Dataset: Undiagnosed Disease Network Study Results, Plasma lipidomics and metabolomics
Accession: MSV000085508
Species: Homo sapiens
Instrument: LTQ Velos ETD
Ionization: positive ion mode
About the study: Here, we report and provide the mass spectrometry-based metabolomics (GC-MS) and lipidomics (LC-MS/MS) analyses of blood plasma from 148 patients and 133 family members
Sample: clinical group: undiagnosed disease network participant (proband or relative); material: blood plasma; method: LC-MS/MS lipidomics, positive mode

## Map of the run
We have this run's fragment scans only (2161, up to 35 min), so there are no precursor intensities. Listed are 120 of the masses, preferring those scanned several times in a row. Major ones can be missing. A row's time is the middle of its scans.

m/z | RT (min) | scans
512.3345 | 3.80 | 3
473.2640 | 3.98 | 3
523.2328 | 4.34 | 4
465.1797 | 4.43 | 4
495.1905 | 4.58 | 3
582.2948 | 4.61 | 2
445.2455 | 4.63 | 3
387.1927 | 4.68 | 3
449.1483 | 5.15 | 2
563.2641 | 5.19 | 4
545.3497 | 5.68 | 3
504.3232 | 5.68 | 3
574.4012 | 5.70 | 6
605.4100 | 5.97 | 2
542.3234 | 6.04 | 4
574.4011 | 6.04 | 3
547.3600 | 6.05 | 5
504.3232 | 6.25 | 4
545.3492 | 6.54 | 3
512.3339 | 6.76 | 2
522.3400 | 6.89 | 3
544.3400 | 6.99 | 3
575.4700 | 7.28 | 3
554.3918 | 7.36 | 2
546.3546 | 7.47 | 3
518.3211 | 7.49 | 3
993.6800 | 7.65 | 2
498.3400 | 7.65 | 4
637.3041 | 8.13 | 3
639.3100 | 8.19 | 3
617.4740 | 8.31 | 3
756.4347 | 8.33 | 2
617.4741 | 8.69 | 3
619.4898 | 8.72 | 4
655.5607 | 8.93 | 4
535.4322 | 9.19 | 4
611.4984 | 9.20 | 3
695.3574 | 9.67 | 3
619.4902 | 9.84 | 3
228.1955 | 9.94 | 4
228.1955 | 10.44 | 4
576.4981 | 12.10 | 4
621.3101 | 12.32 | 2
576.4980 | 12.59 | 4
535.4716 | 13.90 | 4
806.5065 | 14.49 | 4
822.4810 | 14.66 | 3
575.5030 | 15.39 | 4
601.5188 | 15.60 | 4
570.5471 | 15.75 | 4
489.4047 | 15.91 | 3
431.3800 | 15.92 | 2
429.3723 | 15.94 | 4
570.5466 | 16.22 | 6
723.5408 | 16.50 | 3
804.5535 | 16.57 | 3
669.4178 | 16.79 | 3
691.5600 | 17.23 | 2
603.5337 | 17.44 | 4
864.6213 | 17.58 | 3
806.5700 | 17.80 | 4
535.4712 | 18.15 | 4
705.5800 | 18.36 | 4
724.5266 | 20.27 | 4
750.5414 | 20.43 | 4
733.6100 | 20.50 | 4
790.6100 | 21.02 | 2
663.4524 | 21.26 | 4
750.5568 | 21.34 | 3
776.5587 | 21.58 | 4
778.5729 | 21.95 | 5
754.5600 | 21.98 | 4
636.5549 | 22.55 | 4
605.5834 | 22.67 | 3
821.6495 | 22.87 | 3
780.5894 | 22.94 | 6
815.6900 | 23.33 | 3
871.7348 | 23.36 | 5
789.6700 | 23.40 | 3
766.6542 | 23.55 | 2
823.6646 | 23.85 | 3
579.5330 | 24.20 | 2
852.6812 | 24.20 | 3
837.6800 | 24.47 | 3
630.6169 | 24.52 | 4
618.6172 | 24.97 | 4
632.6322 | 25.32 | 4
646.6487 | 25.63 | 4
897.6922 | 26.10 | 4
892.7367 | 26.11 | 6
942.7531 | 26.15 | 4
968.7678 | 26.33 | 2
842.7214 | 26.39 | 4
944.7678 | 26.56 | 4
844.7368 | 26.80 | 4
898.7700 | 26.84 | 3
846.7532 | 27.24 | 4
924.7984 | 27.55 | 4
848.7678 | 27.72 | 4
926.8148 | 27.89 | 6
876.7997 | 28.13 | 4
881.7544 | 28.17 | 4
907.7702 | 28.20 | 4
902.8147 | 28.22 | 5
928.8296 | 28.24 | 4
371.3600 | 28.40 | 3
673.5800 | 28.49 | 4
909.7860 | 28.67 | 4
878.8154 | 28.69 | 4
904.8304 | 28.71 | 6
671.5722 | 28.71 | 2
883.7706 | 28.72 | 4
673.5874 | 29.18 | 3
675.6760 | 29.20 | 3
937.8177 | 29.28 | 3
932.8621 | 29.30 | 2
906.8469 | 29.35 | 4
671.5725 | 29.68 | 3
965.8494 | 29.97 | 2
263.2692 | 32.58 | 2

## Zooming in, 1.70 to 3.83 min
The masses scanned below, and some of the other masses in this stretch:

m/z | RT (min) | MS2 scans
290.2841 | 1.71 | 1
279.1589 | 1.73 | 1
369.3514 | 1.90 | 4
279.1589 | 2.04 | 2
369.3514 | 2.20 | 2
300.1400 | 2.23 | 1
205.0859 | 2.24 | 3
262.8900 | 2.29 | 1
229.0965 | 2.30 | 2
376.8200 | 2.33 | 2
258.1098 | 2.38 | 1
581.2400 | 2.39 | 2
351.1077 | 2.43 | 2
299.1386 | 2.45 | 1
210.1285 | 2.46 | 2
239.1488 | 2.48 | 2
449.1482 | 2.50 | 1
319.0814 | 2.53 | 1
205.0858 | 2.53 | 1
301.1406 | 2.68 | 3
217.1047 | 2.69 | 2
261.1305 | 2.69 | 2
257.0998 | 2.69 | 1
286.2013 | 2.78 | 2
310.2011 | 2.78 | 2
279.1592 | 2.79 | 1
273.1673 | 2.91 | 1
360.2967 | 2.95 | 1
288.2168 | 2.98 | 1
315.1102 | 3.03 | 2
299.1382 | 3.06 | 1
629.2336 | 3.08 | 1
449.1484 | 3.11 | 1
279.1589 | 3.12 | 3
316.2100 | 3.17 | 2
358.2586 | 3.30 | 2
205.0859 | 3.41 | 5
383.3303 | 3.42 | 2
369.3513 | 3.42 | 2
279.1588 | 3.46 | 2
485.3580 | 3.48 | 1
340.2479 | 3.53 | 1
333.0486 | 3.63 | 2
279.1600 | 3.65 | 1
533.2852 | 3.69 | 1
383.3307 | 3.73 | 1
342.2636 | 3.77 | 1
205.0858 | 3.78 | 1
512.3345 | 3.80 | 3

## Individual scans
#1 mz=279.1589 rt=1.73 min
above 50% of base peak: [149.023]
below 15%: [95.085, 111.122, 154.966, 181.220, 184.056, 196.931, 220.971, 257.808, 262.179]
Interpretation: Likely formula C16H22O4 ([M+H]+, ion C16H23O4+). Likely class: Benzene and substituted derivatives.
Peak formulas, by exact mass: 149.023 C8H5O3+

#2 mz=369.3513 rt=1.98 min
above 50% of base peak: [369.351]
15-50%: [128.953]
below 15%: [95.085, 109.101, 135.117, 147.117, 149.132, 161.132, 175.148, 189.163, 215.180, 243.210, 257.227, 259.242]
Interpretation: [M+H-H2O]+ of C27H46O; best candidate, uncertain: Cholesterol, CC(C)CCCC(C)C1CCC2C3CC=C4CC(O)CCC4(C)C3CCC12C.
Possible structures for C27H46O [M+H-H2O]+ (probability): Cholesterol, CC(C)CCCC(C)C1CCC2C3CC=C4CC(O)CCC4(C)C3CCC12C 0.59; something else 0.41
Peak formulas, by exact mass: 95.085 C7H11+; 109.101 C8H13+; 135.117 C10H15+; 147.117 C11H15+; 149.132 C11H17+; 161.132 C12H17+; 175.148 C13H19+; 189.163 C14H21+; 215.180 C16H23+; 243.210 C18H27+; 257.227 C19H29+; 259.242 C19H31+; 369.351 C27H45+ (precursor)

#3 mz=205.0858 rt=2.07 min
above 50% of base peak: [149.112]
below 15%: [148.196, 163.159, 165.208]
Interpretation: Ion formula probably C12H13O3+. A better scan would help confirm this. Much of the strong signal is not assigned to this ion.

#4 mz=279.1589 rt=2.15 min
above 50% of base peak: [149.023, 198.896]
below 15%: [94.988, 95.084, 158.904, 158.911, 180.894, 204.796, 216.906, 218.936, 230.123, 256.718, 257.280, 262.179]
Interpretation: Likely formula C16H22O4 ([M+H]+, ion C16H23O4+). Likely class: Benzene and substituted derivatives.
Possible structures for C16H22O4 [M+H]+ (probability): Dibutyl phthalate, CCCCOC(=O)c1ccccc1C(=O)OCCCC 0.18; Diisobutyl phthalate, CC(C)COC(=O)c1ccccc1C(=O)OCC(C)C 0.05; Octyl hydrogen phthalate, CCCCCCCCOC(=O)c1ccccc1C(=O)O 0.04; something else 0.73
Peak formulas, by exact mass: 149.023 C8H5O3+

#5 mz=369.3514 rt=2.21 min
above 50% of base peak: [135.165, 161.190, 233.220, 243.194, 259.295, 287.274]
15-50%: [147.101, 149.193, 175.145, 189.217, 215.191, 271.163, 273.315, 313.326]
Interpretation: Ion formula C27H45+; adduct and structure open. A better scan would help confirm this. Much of the strong signal is not assigned to this ion.

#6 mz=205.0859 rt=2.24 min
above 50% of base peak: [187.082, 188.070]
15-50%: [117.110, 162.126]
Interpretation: Ion formula probably C12H13O3+. A better scan would help confirm this.

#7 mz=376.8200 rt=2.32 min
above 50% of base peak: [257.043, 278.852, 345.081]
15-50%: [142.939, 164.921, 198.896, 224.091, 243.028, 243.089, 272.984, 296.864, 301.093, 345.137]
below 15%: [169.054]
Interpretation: Likely inorganic or metal-containing ion. A better scan would help confirm this.

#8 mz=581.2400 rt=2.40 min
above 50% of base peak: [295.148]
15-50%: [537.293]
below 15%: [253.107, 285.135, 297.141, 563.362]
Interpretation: Ion formula probably C33H33N4O6+. Likely class: Tetrapyrroles and derivatives. A better scan would help confirm this.
Peak formulas, by exact mass: 253.107 C13H17O5+; 295.148 C23H19+

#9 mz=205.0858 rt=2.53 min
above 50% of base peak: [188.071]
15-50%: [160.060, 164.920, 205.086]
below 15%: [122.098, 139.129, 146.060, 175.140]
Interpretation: Likely inorganic or metal-containing ion. A better scan would help confirm this.

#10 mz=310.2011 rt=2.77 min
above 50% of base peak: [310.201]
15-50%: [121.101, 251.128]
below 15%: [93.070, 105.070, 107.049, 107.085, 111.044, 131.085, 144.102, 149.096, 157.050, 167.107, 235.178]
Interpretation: Ion formula probably C17H28NO4+. Likely class: Fatty Acyls.
Peak formulas, by exact mass: 93.070 C7H9+; 105.070 C8H9+; 107.049 C7H7O+; 107.085 C8H11+; 111.044 C6H7O2+; 121.101 C9H13+; 131.085 C10H11+; 144.102 C7H14NO2+; 149.096 C10H13O+; 157.050 C7H9O4+; 167.107 C10H15O2+; 251.128 C14H19O4+ (loss of C3H9N); 310.201 C17H28NO4+ (precursor)

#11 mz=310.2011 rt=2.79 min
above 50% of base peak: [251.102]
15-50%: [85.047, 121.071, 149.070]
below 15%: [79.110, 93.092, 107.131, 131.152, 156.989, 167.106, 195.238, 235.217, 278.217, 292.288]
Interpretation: Ion formula probably C17H28NO4+. A better scan would help confirm this. Much of the strong signal is not assigned to this ion.

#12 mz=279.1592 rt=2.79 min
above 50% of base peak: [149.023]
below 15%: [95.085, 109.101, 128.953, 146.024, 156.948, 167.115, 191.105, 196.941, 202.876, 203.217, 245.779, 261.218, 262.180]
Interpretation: Likely formula C16H22O4 ([M+H]+, ion C16H23O4+). Likely class: Benzene and substituted derivatives. A better scan would help confirm this.
Possible structures for C16H22O4 [M+H]+ (probability): Dibutyl phthalate, CCCCOC(=O)c1ccccc1C(=O)OCCCC 0.27; Diisobutyl phthalate, CC(C)COC(=O)c1ccccc1C(=O)OCC(C)C 0.06; Octyl hydrogen phthalate, CCCCCCCCOC(=O)c1ccccc1C(=O)O 0.05; something else 0.62
Peak formulas, by exact mass: 95.085 C7H11+; 109.101 C8H13+; 149.023 C8H5O3+

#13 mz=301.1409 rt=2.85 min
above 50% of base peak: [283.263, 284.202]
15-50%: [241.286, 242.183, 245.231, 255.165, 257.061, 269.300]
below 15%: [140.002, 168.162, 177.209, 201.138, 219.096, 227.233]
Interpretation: Ion formula probably C16H22NaO4+. A better scan would help confirm this. Much of the strong signal is not assigned to this ion.

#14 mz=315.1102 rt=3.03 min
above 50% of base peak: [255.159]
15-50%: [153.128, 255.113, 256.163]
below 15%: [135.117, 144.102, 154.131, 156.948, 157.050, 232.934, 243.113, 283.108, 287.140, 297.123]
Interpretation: By mass alone: 153.128 C10H17O+, 144.102 C7H14NO2+, 135.117 C10H15+.

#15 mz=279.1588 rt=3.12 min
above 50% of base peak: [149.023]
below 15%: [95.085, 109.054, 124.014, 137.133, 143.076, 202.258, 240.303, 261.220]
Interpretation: Tentatively Dibutyl phthalate, CCCCOC(=O)c1ccccc1C(=O)OCCCC or a related isomer (C16H22O4, [M+H]+). Likely class: Benzene and substituted derivatives.
Peak formulas, by exact mass: 95.085 C7H11+; 137.133 C10H17+; 149.023 C8H5O3+

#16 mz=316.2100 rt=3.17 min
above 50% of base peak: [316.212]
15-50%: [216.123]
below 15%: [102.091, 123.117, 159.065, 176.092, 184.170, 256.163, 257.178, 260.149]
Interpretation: [M+H]+ of C16H29NO5; best candidate, uncertain: COC(=O)CCC(=O)OCCN1C(C)(C)CC(O)CC1(C)C.
Possible structures for C16H29NO5 [M+H]+ (probability): COC(=O)CCC(=O)OCCN1C(C)(C)CC(O)CC1(C)C 0.64; C=C(CC(=O)OC)OOCCN1C(C)(C)CC(O)CC1(C)C 0.06; COC(=O)CCC(=O)OCCN1C(C)(C)CCC(O)C1(C)C 0.03; something else 0.27
Peak formulas, by exact mass: 102.091 C5H12NO+; 159.065 C7H11O4+; 176.092 C7H14NO4+; 216.123 C10H18NO4+; 260.149 C12H22NO5+ (loss of C4H8); 316.212 C16H30NO5+ (precursor)

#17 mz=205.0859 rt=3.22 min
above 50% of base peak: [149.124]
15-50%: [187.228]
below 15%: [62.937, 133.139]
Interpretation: Ion formula probably C12H13O3+. A better scan would help confirm this. Much of the strong signal is not assigned to this ion.

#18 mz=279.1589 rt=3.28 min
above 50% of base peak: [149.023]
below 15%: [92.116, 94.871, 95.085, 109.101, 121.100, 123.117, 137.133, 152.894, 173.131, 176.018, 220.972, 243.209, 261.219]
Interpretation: Tentatively Dibutyl phthalate, CCCCOC(=O)c1ccccc1C(=O)OCCCC or a related isomer (C16H22O4, [M+H]+). Likely class: Benzene and substituted derivatives.
Peak formulas, by exact mass: 95.085 C7H11+; 109.101 C8H13+; 123.117 C9H15+; 149.023 C8H5O3+

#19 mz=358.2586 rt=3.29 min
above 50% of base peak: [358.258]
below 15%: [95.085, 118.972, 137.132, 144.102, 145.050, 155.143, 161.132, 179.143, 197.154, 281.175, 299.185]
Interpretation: Likely formula C19H35NO5 ([M+H]+, ion C19H36NO5+).
Peak formulas, by exact mass: 95.085 C7H11+; 137.132 C10H17+; 144.102 C7H14NO2+; 145.050 C6H9O4+; 155.143 C10H19O+; 161.132 C12H17+; 179.143 C12H19O+; 197.154 C12H21O2+; 281.175 C16H25O4+; 299.185 C16H27O5+ (loss of C3H9N); 358.258 C19H36NO5+ (precursor)

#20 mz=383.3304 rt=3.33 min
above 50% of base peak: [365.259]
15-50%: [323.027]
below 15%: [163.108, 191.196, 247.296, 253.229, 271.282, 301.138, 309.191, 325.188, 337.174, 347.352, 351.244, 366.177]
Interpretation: Ion formula probably C27H43O+. A better scan would help confirm this. Much of the strong signal is not assigned to this ion.

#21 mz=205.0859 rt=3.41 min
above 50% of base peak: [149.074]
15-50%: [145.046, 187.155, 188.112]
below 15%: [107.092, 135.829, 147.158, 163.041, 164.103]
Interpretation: Ion formula probably C12H13O3+. A better scan would help confirm this. Much of the strong signal is not assigned to this ion.

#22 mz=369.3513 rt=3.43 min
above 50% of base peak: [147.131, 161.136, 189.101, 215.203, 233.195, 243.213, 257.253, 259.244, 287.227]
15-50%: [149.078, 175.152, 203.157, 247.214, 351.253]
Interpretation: Ion formula C27H45+; adduct and structure open. A better scan would help confirm this. Much of the strong signal is not assigned to this ion.

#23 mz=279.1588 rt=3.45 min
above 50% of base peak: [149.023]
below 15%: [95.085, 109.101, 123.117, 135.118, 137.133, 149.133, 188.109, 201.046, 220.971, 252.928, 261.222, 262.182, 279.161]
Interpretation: Tentatively Dibutyl phthalate, CCCCOC(=O)c1ccccc1C(=O)OCCCC or a related isomer (C16H22O4, [M+H]+). Likely class: Benzene and substituted derivatives.
Peak formulas, by exact mass: 95.085 C7H11+; 109.101 C8H13+; 123.117 C9H15+; 137.133 C10H17+; 149.023 C8H5O3+; 279.161 C16H23O4+ (precursor)

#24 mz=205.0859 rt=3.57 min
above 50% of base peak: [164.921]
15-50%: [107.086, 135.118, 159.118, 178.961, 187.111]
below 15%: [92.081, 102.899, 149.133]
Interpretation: Ion formula probably C12H13O3+. A better scan would help confirm this.

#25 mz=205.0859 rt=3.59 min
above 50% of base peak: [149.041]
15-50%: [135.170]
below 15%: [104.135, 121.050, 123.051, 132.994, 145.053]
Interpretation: Ion formula probably C12H13O3+. A better scan would help confirm this. Much of the strong signal is not assigned to this ion.

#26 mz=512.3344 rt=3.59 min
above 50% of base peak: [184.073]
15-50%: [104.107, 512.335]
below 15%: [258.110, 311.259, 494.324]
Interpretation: Tentatively the lipid LPC 16:0;O (C24H50NO8P, [M+H]+).
Peak formulas, by exact mass: 104.107 C5H14NO+; 184.073 C5H15NO4P+; 494.324 C24H49NO7P+ (loss of H2O); 512.335 C24H51NO8P+ (precursor)

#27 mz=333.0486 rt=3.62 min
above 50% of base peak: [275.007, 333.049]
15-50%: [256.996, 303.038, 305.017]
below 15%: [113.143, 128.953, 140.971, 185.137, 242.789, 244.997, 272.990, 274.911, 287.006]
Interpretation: Likely metal adduct ion.

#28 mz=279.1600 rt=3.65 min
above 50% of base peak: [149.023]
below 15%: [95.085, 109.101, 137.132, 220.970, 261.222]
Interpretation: Likely formula C16H22O4 ([M+H]+, ion C16H23O4+). Likely class: Benzene and substituted derivatives.
Peak formulas, by exact mass: 95.085 C7H11+; 109.101 C8H13+; 149.023 C8H5O3+

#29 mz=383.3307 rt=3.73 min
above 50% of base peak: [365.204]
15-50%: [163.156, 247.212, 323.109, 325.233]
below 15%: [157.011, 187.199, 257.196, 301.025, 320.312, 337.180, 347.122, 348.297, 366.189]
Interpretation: Ion formula probably C27H43O+. A better scan would help confirm this. Much of the strong signal is not assigned to this ion.

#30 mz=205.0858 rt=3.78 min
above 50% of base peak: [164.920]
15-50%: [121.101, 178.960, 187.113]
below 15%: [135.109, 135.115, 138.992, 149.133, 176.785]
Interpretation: Ion formula probably C12H13O3+. A better scan would help confirm this.

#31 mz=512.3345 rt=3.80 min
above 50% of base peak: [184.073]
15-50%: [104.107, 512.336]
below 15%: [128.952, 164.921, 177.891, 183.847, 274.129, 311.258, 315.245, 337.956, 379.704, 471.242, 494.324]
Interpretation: Tentatively the lipid LPC 16:0;O (C24H50NO8P, [M+H]+).
Peak formulas, by exact mass: 104.107 C5H14NO+; 184.073 C5H15NO4P+; 494.324 C24H49NO7P+ (loss of H2O); 512.336 C24H51NO8P+ (precursor)

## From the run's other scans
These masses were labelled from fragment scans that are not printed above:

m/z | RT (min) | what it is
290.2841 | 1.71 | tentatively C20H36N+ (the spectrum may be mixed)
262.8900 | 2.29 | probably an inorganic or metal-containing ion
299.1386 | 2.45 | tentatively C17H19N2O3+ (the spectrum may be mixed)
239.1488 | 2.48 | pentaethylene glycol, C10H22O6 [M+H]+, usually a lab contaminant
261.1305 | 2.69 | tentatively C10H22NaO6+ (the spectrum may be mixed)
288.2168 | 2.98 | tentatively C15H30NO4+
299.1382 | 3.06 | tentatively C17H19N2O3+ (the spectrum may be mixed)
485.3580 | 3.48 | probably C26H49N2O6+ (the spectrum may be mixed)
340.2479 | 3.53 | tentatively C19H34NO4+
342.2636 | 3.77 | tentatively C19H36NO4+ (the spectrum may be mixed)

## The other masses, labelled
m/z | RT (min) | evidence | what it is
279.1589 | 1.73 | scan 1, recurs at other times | probably C16H22O4 [M+H]+ (perhaps background, or a peak's tail)
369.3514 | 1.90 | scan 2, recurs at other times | tentatively Cholesterol, C27H46O [M+H-H2O]+ (perhaps background, or a peak's tail)
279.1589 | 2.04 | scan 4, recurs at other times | probably C16H22O4 [M+H]+ (perhaps background, or a peak's tail)
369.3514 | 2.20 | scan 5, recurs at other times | probably C27H45+ (the spectrum may be mixed) (perhaps background, or a peak's tail)
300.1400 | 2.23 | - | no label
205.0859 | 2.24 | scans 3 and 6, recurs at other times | tentatively C12H13O3+ (the spectrum may be mixed) (perhaps background, or a peak's tail)
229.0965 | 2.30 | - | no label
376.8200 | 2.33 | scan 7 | probably an inorganic or metal-containing ion
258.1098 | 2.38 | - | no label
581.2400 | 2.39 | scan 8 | tentatively C33H33N4O6+
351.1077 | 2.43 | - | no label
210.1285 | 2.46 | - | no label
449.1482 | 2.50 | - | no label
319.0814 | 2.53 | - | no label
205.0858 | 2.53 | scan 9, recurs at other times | probably an inorganic or metal-containing ion (perhaps background, or a peak's tail)
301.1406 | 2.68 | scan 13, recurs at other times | tentatively C16H22NaO4+ (the spectrum may be mixed) (perhaps background, or a peak's tail)
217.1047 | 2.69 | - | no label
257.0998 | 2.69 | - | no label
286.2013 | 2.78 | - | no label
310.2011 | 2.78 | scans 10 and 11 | tentatively C17H28NO4+
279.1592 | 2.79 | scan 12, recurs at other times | probably C16H22O4 [M+H]+ (perhaps background, or a peak's tail)
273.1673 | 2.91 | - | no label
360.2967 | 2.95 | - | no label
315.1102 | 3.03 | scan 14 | no label
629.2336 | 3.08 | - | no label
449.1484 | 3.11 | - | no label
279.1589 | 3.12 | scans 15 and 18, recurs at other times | tentatively Dibutyl phthalate or an isomer, C16H22O4 [M+H]+, usually a lab contaminant (perhaps background, or a peak's tail)
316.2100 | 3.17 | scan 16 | tentatively COC(=O)CCC(=O)OCCN1C(C)(C)CC(O)CC1(C)C, C16H29NO5 [M+H]+, usually a lab contaminant
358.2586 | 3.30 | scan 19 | probably C19H35NO5 [M+H]+
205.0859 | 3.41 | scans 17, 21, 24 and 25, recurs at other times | tentatively C12H13O3+ (the spectrum may be mixed) (perhaps background, or a peak's tail)
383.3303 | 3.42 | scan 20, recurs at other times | tentatively C27H43O+ (the spectrum may be mixed) (perhaps background, or a peak's tail)
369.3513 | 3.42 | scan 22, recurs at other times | probably C27H45+ (the spectrum may be mixed) (perhaps background, or a peak's tail)
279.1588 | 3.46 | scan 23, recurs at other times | tentatively Dibutyl phthalate or an isomer, C16H22O4 [M+H]+, usually a lab contaminant (perhaps background, or a peak's tail)
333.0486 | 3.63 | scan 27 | probably a metal adduct ion
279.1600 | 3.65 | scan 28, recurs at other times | probably C16H22O4 [M+H]+ (perhaps background, or a peak's tail)
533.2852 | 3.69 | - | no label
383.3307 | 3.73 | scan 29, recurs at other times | tentatively C27H43O+ (the spectrum may be mixed) (perhaps background, or a peak's tail)
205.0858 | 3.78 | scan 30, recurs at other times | tentatively C12H13O3+ (perhaps background, or a peak's tail)
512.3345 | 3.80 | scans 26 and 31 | tentatively LPC 16:0;O, C24H50NO8P [M+H]+